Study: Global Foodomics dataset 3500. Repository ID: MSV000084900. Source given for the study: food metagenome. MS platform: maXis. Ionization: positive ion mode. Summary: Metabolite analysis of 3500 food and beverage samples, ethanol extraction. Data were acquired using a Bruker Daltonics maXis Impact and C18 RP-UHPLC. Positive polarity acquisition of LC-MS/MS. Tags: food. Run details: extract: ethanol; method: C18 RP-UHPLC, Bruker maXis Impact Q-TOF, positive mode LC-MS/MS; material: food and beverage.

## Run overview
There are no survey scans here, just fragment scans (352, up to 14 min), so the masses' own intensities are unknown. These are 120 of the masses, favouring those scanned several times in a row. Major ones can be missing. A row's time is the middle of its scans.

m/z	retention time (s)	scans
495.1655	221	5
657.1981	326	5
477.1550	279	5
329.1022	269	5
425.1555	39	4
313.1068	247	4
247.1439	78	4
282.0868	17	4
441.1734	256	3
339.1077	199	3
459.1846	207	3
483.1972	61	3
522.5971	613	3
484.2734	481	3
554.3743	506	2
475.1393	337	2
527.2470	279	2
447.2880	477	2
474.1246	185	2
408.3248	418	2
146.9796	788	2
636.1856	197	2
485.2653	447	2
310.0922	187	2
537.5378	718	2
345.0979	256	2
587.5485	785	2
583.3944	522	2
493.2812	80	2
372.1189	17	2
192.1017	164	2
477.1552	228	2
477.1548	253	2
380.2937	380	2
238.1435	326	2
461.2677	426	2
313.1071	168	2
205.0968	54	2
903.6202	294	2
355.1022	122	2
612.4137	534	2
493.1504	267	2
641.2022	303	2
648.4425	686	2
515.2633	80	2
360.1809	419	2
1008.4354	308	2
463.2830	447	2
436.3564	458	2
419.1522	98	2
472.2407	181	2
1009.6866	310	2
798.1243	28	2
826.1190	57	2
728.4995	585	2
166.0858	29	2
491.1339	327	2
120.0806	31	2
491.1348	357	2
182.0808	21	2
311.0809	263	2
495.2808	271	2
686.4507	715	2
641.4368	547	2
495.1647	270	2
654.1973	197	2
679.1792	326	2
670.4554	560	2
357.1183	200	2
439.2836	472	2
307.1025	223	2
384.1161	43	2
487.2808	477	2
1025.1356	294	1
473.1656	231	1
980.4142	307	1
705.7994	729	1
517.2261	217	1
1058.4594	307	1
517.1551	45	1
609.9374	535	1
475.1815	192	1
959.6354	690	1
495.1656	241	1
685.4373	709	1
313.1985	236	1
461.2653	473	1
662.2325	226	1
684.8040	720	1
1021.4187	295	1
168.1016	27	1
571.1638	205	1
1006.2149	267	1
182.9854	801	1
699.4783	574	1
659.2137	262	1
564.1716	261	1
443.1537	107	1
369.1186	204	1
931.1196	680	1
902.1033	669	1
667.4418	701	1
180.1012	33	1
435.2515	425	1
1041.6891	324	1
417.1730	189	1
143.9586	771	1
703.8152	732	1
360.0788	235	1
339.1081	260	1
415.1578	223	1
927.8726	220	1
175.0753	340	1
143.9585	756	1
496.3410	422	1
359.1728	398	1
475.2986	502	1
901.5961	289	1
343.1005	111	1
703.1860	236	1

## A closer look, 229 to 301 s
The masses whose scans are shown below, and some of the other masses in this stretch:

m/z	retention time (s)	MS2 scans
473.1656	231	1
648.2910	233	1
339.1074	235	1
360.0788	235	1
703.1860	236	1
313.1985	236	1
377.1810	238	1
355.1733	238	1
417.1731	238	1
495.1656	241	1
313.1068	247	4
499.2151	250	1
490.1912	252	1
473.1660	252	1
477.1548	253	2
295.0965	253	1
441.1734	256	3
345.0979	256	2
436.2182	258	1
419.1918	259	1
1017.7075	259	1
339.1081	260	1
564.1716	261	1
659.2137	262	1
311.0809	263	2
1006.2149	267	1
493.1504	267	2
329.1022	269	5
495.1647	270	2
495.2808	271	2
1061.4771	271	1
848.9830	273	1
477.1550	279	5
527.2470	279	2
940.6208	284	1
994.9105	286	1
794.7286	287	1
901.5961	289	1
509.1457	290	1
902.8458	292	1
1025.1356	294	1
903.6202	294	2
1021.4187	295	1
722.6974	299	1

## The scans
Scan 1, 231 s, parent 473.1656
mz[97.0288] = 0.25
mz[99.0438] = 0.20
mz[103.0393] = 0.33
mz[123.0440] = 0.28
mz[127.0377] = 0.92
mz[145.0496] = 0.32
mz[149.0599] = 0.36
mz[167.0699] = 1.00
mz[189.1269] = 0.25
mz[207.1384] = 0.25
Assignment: Tentative composition C21H29O12+. (p = 0.80).
Annotated peaks: 207.1384 = C13H19O2+ | 189.1269 = C13H17O+ | 167.0699 = C9H11O3+ | 149.0599 = C9H9O2+ | 145.0496 = C6H9O4+ | 127.0377 = C6H7O3+ | 123.0440 = C7H7O2+ | 103.0393 = C4H7O3+ | 99.0438 = C5H7O2+ | 97.0288 = C5H5O2+

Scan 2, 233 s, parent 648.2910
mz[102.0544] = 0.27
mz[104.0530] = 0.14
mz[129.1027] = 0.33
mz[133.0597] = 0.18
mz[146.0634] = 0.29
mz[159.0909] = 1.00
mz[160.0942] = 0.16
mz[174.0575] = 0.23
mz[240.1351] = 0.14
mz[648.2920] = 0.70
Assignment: Fragments with one fitting formula: 129.1027 C6H13N2O+, 102.0544 C4H8NO2+. Formula: undetermined. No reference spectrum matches.

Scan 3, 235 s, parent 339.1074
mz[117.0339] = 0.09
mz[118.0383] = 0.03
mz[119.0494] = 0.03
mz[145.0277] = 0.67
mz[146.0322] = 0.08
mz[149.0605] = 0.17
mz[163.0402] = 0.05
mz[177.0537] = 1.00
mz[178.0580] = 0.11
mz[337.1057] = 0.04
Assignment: Tentatively HY-N2723, COc1cc(C=CC(=O)OCC2OC(O)C(O)C(O)C2O)ccc1O or a related isomer (C16H20O9, [M+H-H2O]+). (p = 0.51). Likely class: Cinnamic acids and derivatives.
Annotated peaks: 177.0537 = C10H9O3+ | 149.0605 = C9H9O2+ | 145.0277 = C9H5O2+ | 117.0339 = C8H5O+
Chance of each structure for C16H20O9 [M+H-H2O]+: HY-N2723, COc1cc(C=CC(=O)OCC2OC(O)C(O)C(O)C2O)ccc1O, p=0.10 | Feruloyl Hexoside, COc1cc(C=CC(=O)OC2OC(CO)C(O)C(O)C2O)ccc1O, p=0.10 | none of these, p=0.80

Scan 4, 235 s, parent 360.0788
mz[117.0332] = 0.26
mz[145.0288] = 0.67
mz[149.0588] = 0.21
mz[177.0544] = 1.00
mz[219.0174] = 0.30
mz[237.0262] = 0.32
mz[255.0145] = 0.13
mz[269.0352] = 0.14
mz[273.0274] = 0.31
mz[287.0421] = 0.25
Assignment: Formula: undetermined. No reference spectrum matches.

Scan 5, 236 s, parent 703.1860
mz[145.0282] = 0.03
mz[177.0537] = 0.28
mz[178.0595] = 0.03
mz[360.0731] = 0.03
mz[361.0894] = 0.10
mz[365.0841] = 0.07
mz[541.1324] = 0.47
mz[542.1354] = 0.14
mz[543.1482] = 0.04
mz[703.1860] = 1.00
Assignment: Tentative composition C31H36NaO17+. (p = 0.81).
Annotated peaks: 703.1860 = C31H36NaO17+ (precursor) | 177.0537 = C10H9O3+ | 145.0282 = C9H5O2+

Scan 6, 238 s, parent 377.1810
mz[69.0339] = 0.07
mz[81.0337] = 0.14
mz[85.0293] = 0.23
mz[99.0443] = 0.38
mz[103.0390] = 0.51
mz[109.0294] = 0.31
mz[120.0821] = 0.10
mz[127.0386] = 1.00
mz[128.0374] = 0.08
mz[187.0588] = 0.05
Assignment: Fragments with one fitting formula: 109.0294 C6H5O2+, 103.0390 C4H7O3+, 85.0293 C4H5O2+. Formula: undetermined. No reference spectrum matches.

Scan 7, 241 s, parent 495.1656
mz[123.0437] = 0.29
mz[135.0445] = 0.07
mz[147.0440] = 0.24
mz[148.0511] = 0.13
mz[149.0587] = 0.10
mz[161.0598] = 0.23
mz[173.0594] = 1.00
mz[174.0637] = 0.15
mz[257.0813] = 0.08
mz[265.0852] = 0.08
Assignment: Tentatively Princepin, OCC1Oc2ccc(C3OCC4C(c5ccc(O)c(O)c5)OCC34)cc2OC1c1ccc(O)c(O)c1 or a related isomer (C27H26O9, [M+H]+). (p = 0.51).
Annotated peaks: 265.0852 = C17H13O3+ | 257.0813 = C15H13O4+ | 173.0594 = C11H9O2+ | 161.0598 = C10H9O2+ | 149.0587 = C9H9O2+ | 148.0511 = C9H8O2+• | 147.0440 = C9H7O2+ | 135.0445 = C8H7O2+ | 123.0437 = C7H7O2+
Chance of each structure for C27H26O9 [M+H]+: Princepin, OCC1Oc2ccc(C3OCC4C(c5ccc(O)c(O)c5)OCC34)cc2OC1c1ccc(O)c(O)c1, p=0.11 | OCC1Oc2cc(C3OCC4C(c5ccc(O)c(O)c5)OCC34)ccc2OC1c1ccc(O)c(O)c1, p=0.05 | OCC=Cc1ccc2c(c1)OC(CO)C(c1ccc3c(c1)OC(CO)C(c1ccc(O)c(O)c1)O3)O2, p=0.04 | none of these, p=0.80

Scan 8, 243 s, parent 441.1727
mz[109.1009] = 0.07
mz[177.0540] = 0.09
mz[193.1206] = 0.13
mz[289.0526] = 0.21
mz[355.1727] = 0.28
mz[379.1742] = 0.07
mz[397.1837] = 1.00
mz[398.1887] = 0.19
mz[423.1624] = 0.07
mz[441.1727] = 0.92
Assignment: C19H30NaO10+; most likely C19H30O10 as [M+Na]+. No structure assigned. (p = 0.89).
Annotated peaks: 441.1727 = C19H30NaO10+ (precursor) | 423.1624 = C19H28NaO9+ (H2O lost) | 397.1837 = C18H30NaO8+ (CO2 lost) | 379.1742 = C18H28NaO7+ (CH2O3 lost) | 355.1727 = C16H28NaO7+ (C3H2O3 lost) | 289.0526 = C9H14NaO9+ | 177.0540 = C10H9O3+ | 109.1009 = C8H13+

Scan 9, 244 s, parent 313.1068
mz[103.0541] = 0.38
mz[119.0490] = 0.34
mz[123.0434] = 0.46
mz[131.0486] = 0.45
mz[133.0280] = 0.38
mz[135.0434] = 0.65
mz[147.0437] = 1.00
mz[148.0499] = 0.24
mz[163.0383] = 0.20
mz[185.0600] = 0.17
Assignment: C18H17O5+; most likely C18H16O5 as [M+H]+. No structure assigned. (p = 0.81).
Annotated peaks: 185.0600 = C12H9O2+ | 163.0383 = C9H7O3+ | 147.0437 = C9H7O2+ | 135.0434 = C8H7O2+ | 133.0280 = C8H5O2+ | 131.0486 = C9H7O+ | 123.0434 = C7H7O2+ | 119.0490 = C8H7O+ | 103.0541 = C8H7+

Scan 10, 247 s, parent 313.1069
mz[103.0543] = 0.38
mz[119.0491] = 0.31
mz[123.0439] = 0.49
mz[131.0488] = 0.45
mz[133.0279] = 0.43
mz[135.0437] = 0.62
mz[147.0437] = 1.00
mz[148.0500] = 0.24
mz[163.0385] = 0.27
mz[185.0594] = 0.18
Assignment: C18H17O5+; most likely C18H16O5 as [M+H]+. No structure assigned. (p = 0.81).
Annotated peaks: 185.0594 = C12H9O2+ | 163.0385 = C9H7O3+ | 147.0437 = C9H7O2+ | 135.0437 = C8H7O2+ | 133.0279 = C8H5O2+ | 131.0488 = C9H7O+ | 123.0439 = C7H7O2+ | 119.0491 = C8H7O+ | 103.0543 = C8H7+

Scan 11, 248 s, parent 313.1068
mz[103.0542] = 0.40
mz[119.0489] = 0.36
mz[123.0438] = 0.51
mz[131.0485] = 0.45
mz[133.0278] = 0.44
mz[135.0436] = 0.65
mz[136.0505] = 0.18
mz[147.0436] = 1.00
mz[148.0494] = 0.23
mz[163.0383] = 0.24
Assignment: C18H17O5+; most likely C18H16O5 as [M+H]+. No structure assigned. (p = 0.81).
Annotated peaks: 163.0383 = C9H7O3+ | 147.0436 = C9H7O2+ | 136.0505 = C8H8O2+• | 135.0436 = C8H7O2+ | 133.0278 = C8H5O2+ | 131.0485 = C9H7O+ | 123.0438 = C7H7O2+ | 119.0489 = C8H7O+ | 103.0542 = C8H7+

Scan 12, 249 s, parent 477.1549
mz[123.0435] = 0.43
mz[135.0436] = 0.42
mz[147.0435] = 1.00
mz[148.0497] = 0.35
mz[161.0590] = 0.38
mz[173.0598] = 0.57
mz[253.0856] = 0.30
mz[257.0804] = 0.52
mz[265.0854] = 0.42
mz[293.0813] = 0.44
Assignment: Tentative composition C27H25O8+. (p = 0.56).
Annotated peaks: 293.0813 = C18H13O4+ | 265.0854 = C17H13O3+ | 257.0804 = C15H13O4+ | 253.0856 = C16H13O3+ | 173.0598 = C11H9O2+ | 161.0590 = C10H9O2+ | 147.0435 = C9H7O2+ | 135.0436 = C8H7O2+ | 123.0435 = C7H7O2+

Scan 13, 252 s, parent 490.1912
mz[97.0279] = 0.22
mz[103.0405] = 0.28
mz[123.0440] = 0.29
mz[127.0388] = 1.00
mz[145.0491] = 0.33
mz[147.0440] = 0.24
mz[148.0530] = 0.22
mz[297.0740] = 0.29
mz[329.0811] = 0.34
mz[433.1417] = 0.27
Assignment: Tentative composition C21H32NO12+. (p = 0.80).
Annotated peaks: 147.0440 = C9H7O2+ | 145.0491 = C6H9O4+ | 127.0388 = C6H7O3+ | 123.0440 = C7H7O2+ | 97.0279 = C5H5O2+

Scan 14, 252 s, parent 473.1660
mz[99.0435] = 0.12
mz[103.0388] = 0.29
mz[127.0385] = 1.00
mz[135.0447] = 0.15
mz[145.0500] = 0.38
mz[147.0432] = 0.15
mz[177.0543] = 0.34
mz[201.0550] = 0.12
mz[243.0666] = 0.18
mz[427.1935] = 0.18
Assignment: C21H29O12+; most likely C21H28O12 as [M+H]+. No structure assigned. (p = 0.93).
Annotated peaks: 243.0666 = C14H11O4+ | 201.0550 = C12H9O3+ | 177.0543 = C10H9O3+ | 147.0432 = C9H7O2+ | 145.0500 = C6H9O4+ | 135.0447 = C8H7O2+ | 127.0385 = C6H7O3+ | 103.0388 = C4H7O3+ | 99.0435 = C5H7O2+

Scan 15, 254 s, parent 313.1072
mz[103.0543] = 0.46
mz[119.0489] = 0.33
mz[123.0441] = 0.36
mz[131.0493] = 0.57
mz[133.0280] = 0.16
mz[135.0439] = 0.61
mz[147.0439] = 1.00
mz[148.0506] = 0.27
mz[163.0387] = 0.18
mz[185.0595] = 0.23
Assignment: C18H17O5+; most likely C18H16O5 as [M+H]+. No structure assigned. (p = 0.81).
Annotated peaks: 185.0595 = C12H9O2+ | 163.0387 = C9H7O3+ | 148.0506 = C9H8O2+• | 147.0439 = C9H7O2+ | 135.0439 = C8H7O2+ | 133.0280 = C8H5O2+ | 131.0493 = C9H7O+ | 123.0441 = C7H7O2+ | 119.0489 = C8H7O+ | 103.0543 = C8H7+

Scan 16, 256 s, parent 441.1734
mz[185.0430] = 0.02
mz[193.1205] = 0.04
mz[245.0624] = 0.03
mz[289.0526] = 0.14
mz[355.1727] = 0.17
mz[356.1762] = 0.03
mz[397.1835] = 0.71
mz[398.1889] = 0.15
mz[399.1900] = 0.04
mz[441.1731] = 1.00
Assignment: C19H30NaO10+; most likely C19H30O10 as [M+Na]+. No structure assigned. (p = 0.92).
Annotated peaks: 441.1731 = C19H30NaO10+ (precursor) | 397.1835 = C18H30NaO8+ (CO2 lost) | 355.1727 = C16H28NaO7+ (C3H2O3 lost) | 289.0526 = C9H14NaO9+ | 245.0624 = C8H14NaO7+

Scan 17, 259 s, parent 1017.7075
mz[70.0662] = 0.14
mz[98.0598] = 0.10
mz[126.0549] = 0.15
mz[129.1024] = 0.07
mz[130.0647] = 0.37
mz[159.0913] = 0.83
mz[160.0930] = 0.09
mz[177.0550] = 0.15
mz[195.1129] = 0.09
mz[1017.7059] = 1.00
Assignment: Fragments with one fitting formula: 159.0913 C10H11N2+, 130.0647 C9H8N+, 70.0662 C4H8N+. Possible markers: 159.0913 (tryptophan immonium), 130.0647 (indole methylene), 70.0662 (proline immonium). Formula: undetermined. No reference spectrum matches.

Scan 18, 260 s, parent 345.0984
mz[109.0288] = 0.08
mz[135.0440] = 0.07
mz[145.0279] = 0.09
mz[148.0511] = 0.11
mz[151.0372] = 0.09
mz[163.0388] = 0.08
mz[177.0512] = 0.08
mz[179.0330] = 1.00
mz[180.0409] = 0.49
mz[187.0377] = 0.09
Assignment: C18H17O7+; most likely C18H16O7 as [M+H]+. No structure assigned. A better scan would help confirm this. (p = 0.81).
Annotated peaks: 187.0377 = C11H7O3+ | 180.0409 = C9H8O4+• | 179.0330 = C9H7O4+ | 163.0388 = C9H7O3+ | 148.0511 = C9H8O2+• | 145.0279 = C9H5O2+ | 135.0440 = C8H7O2+ | 109.0288 = C6H5O2+
Chance of each structure for C18H16O7 [M+H]+: O=C(O)C=Cc1ccc2c(c1)OC(CO)C(c1ccc(O)c(O)c1)O2, p=0.15 | Isoamericanoic acid A, O=C(O)C=Cc1ccc2c(c1)OC(c1ccc(O)c(O)c1)C(CO)O2, p=0.09 | none of these, p=0.76

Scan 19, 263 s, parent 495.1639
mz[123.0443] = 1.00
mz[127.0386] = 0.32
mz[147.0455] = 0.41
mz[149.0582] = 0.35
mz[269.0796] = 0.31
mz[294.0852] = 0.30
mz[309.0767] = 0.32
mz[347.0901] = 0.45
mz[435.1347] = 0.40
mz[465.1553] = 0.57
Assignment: Precursor loses CH2O to 465.1553. Formula: undetermined. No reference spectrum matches.

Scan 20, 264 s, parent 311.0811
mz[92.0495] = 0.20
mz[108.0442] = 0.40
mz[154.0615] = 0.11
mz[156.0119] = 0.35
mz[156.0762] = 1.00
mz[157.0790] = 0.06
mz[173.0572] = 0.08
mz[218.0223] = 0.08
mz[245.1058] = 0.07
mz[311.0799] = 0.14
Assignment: [M+H]+ of C12H14N4O4S, probably Sulfadimethoxine, COc1cc(NS(=O)(=O)c2ccc(N)cc2)nc(OC)n1. (p = 0.78). Likely class: Benzene and substituted derivatives.
Annotated peaks: 311.0799 = C12H15N4O4S+ (precursor) | 218.0223 = C6H8N3O4S+ from *S(=O)(=O)Nc1cc(OC)nc(OC)n1 | 156.0762 = C6H10N3O2+ from *Nc1cc(OC)nc(OC)n1 | 156.0119 = C6H6NO2S+ from *S(=O)(=O)c1ccc(N)cc1 | 154.0615 = C6H8N3O2+ from *Nc1cc(OC)nc(OC)n1 | 108.0442 = C6H6NO+ | 92.0495 = C6H6N+ from *c1ccc(N)cc1
Chance of each structure for C12H14N4O4S [M+H]+: Sulfadimethoxine, COc1cc(NS(=O)(=O)c2ccc(N)cc2)nc(OC)n1, p=0.78 | sulphamoprine, COc1cc(OC)nc(NS(=O)(=O)c2ccc(N)cc2)n1, p=0.09 | Sulfadoxine, COc1ncnc(NS(=O)(=O)c2ccc(N)cc2)c1OC, p=0.05 | none of these, p=0.08

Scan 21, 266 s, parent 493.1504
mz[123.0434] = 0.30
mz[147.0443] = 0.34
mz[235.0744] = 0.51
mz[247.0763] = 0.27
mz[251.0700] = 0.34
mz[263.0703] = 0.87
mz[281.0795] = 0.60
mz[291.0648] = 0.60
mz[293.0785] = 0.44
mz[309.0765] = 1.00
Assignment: Reads as calcium adduct ion (CaC15H35NO12S+). (p = 0.71)

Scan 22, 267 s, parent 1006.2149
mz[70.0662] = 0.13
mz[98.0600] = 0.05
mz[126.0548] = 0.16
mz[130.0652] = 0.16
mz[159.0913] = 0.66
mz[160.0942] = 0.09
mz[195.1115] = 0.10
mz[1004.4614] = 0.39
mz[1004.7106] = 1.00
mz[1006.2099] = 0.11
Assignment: Fragments with one fitting formula: 159.0913 C10H11N2+, 130.0652 C9H8N+, 70.0662 C4H8N+. Possible markers: 159.0913 (tryptophan immonium), 130.0652 (indole methylene). Formula: undetermined. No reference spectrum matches.

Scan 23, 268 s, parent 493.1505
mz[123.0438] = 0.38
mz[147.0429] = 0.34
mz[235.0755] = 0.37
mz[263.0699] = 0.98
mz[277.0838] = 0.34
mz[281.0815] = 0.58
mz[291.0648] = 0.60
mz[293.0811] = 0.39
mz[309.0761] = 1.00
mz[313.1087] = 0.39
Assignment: Reads as calcium adduct ion (CaC15H35NO12S+). (p = 0.71)

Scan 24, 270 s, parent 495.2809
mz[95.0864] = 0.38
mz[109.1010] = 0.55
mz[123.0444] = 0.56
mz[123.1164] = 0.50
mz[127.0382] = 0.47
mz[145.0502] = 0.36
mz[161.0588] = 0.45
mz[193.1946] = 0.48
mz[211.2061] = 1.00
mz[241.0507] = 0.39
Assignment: Fragments with one fitting formula: 123.1164 C9H15+, 109.1010 C8H13+, 95.0864 C7H11+. Formula: undetermined. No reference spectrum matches.

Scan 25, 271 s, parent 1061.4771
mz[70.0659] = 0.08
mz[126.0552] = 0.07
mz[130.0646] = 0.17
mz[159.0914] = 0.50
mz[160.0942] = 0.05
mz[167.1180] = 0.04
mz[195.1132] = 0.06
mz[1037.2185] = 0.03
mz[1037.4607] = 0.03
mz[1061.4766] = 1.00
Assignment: Fragments with one fitting formula: 130.0646 C9H8N+, 70.0659 C4H8N+. Possible markers: 130.0646 (indole methylene), 70.0659 (proline immonium). Formula: undetermined. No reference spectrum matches.

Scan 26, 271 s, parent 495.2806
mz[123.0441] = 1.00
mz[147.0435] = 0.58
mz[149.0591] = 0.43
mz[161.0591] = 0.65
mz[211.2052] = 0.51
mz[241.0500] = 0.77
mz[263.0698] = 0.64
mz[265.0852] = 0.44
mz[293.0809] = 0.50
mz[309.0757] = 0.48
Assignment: Formula: undetermined. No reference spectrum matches.

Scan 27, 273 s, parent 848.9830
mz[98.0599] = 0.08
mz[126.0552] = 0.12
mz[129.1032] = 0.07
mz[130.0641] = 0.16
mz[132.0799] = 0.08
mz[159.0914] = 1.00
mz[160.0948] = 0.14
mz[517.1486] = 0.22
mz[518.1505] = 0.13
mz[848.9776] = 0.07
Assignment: Fragments with one fitting formula: 159.0914 C10H11N2+, 129.1032 C6H13N2O+. Possible markers: 159.0914 (tryptophan immonium). Formula: undetermined. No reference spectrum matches.

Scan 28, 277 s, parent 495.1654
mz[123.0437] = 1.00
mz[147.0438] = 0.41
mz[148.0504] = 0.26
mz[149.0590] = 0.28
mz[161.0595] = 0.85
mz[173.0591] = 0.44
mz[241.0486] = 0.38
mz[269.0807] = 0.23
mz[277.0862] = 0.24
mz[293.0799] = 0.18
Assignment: Tentatively Princepin, OCC1Oc2ccc(C3OCC4C(c5ccc(O)c(O)c5)OCC34)cc2OC1c1ccc(O)c(O)c1 or a related isomer (C27H26O9, [M+H]+). (p = 0.51).
Annotated peaks: 293.0799 = C18H13O4+ | 277.0862 = C18H13O3+ | 269.0807 = C16H13O4+ | 241.0486 = C14H9O4+ | 173.0591 = C11H9O2+ | 161.0595 = C10H9O2+ | 149.0590 = C9H9O2+ | 148.0504 = C9H8O2+• | 147.0438 = C9H7O2+ | 123.0437 = C7H7O2+
Chance of each structure for C27H26O9 [M+H]+: Princepin, OCC1Oc2ccc(C3OCC4C(c5ccc(O)c(O)c5)OCC34)cc2OC1c1ccc(O)c(O)c1, p=0.07 | OCC1Oc2cc(C3OCC4C(c5ccc(O)c(O)c5)OCC34)ccc2OC1c1ccc(O)c(O)c1, p=0.05 | OCC=Cc1ccc2c(c1)OC(CO)C(c1ccc3c(c1)OC(CO)C(c1ccc(O)c(O)c1)O3)O2, p=0.04 | none of these, p=0.84

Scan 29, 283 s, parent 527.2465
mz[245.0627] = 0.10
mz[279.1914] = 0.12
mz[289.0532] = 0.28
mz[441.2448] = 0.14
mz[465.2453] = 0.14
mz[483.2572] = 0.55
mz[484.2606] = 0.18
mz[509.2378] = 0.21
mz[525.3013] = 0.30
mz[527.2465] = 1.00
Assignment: C24H40NaO11+; most likely C24H40O11 as [M+Na]+. No structure assigned. (p = 0.94). Likely class: Prenol lipids.
Annotated peaks: 527.2465 = C24H40NaO11+ (precursor) | 509.2378 = C24H38NaO10+ (H2O lost) | 483.2572 = C23H40NaO9+ (CO2 lost) | 465.2453 = C23H38NaO8+ (CH2O3 lost) | 441.2448 = C21H38NaO8+ (C3H2O3 lost) | 279.1914 = C15H28NaO3+ | 245.0627 = C8H14NaO7+

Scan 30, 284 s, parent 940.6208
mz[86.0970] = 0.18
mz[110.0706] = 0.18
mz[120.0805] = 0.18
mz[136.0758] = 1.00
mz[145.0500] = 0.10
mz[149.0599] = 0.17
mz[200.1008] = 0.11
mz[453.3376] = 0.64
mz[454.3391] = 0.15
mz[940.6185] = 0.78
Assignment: Fragments with one fitting formula: 120.0805 C8H10N+, 86.0970 C5H12N+. Possible markers: 120.0805 (phenylalanine immonium), 86.0970 (leucine or isoleucine immonium). Formula: undetermined. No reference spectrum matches.

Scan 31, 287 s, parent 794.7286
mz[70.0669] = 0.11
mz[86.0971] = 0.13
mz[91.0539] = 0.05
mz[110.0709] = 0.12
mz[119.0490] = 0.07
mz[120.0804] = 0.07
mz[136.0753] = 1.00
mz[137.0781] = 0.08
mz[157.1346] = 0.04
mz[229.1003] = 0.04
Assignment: Fragments with one fitting formula: 120.0804 C8H10N+, 91.0539 C7H7+, 86.0971 C5H12N+. Formula: undetermined. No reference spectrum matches.

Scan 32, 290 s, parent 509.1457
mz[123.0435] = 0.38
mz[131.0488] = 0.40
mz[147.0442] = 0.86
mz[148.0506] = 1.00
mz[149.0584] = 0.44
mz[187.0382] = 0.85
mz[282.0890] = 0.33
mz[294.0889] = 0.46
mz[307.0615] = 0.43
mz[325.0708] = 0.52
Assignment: Tentative composition C27H25O10+. (p = 0.55).
Annotated peaks: 325.0708 = C18H13O6+ | 307.0615 = C18H11O5+ | 294.0889 = C18H14O4+• | 282.0890 = C17H14O4+• | 187.0382 = C11H7O3+ | 149.0584 = C9H9O2+ | 148.0506 = C9H8O2+• | 147.0442 = C9H7O2+ | 131.0488 = C9H7O+ | 123.0435 = C7H7O2+

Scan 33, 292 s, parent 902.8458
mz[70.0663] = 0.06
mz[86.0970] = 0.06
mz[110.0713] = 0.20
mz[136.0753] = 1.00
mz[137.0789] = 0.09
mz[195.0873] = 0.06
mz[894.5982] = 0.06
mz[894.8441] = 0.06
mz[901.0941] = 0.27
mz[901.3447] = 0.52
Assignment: Fragments with one fitting formula: 86.0970 C5H12N+, 70.0663 C4H8N+. Formula: undetermined. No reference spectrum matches.

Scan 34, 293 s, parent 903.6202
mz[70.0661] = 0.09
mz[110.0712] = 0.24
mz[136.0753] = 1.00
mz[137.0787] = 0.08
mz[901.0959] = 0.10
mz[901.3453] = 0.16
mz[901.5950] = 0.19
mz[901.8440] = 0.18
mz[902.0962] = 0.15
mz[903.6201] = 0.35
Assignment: Fragments with one fitting formula: 70.0661 C4H8N+. Formula: undetermined. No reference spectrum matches.

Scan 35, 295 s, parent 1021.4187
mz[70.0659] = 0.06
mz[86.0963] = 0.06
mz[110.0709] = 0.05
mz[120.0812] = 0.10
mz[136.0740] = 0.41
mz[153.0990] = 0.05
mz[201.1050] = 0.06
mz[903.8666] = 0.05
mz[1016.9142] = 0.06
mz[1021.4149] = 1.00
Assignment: Fragments with one fitting formula: 120.0812 C8H10N+, 86.0963 C5H12N+, 70.0659 C4H8N+. Possible markers: 120.0812 (phenylalanine immonium), 70.0659 (proline immonium). Formula: undetermined. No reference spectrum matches.

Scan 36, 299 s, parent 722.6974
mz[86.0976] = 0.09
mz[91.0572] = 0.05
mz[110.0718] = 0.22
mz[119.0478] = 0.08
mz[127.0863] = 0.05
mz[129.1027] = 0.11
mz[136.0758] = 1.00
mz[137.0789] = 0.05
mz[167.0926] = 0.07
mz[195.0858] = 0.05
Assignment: Fragments with one fitting formula: 129.1027 C6H13N2O+. Tentative formulas, best first: C46H92NO4+ 0.25. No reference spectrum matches.

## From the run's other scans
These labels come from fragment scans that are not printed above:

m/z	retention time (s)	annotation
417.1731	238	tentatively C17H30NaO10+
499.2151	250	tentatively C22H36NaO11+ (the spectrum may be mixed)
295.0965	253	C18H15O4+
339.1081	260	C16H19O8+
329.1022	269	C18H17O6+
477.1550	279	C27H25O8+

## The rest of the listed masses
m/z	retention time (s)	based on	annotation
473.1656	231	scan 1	tentatively C21H29O12+
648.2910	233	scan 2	no label
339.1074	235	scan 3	tentatively HY-N2723 or an isomer, C16H20O9 [M+H-H2O]+
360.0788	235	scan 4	no label
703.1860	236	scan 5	tentatively C31H36NaO17+
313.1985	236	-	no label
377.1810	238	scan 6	no label
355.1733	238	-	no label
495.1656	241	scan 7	tentatively Princepin or an isomer, C27H26O9 [M+H]+
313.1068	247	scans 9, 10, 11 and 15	probably C18H16O5 [M+H]+
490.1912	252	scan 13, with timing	probably [M+NH4]+ of the molecule that gives 473.1660 (C21H28O12)
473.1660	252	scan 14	probably C21H28O12 [M+H]+
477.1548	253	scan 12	tentatively C27H25O8+
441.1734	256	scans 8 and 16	probably C19H30O10 [M+Na]+
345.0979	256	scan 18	probably C18H16O7 [M+H]+
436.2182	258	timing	probably [M+NH4]+ of the molecule that gives 441.1734 (C19H30O10)
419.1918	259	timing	probably [M+H]+ of the molecule that gives 441.1734 (C19H30O10)
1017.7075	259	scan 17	no label
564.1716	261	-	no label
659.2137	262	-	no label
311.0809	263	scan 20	likely Sulfadimethoxine, C12H14N4O4S [M+H]+, often an added standard
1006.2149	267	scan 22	no label
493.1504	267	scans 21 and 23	probably a calcium adduct ion
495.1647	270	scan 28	tentatively Princepin or an isomer, C27H26O9 [M+H]+
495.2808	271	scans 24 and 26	no label
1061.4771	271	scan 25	no label
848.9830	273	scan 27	no label
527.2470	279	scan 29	probably C24H40O11 [M+Na]+
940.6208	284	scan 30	no label
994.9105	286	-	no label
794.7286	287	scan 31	no label
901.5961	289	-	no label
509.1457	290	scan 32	tentatively C27H25O10+
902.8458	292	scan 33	no label
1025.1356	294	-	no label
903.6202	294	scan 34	no label
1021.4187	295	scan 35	no label
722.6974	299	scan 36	no label

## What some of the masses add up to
- At 252 s, 2 masses probably come from one molecule, C21H28O12: 473.1660 [M+H]+ and 490.1912 [M+NH4]+.
- At 256 s, 3 masses probably come from one molecule, C19H30O10: 441.1734 [M+Na]+, 419.1918 [M+H]+ and 436.2182 [M+NH4]+.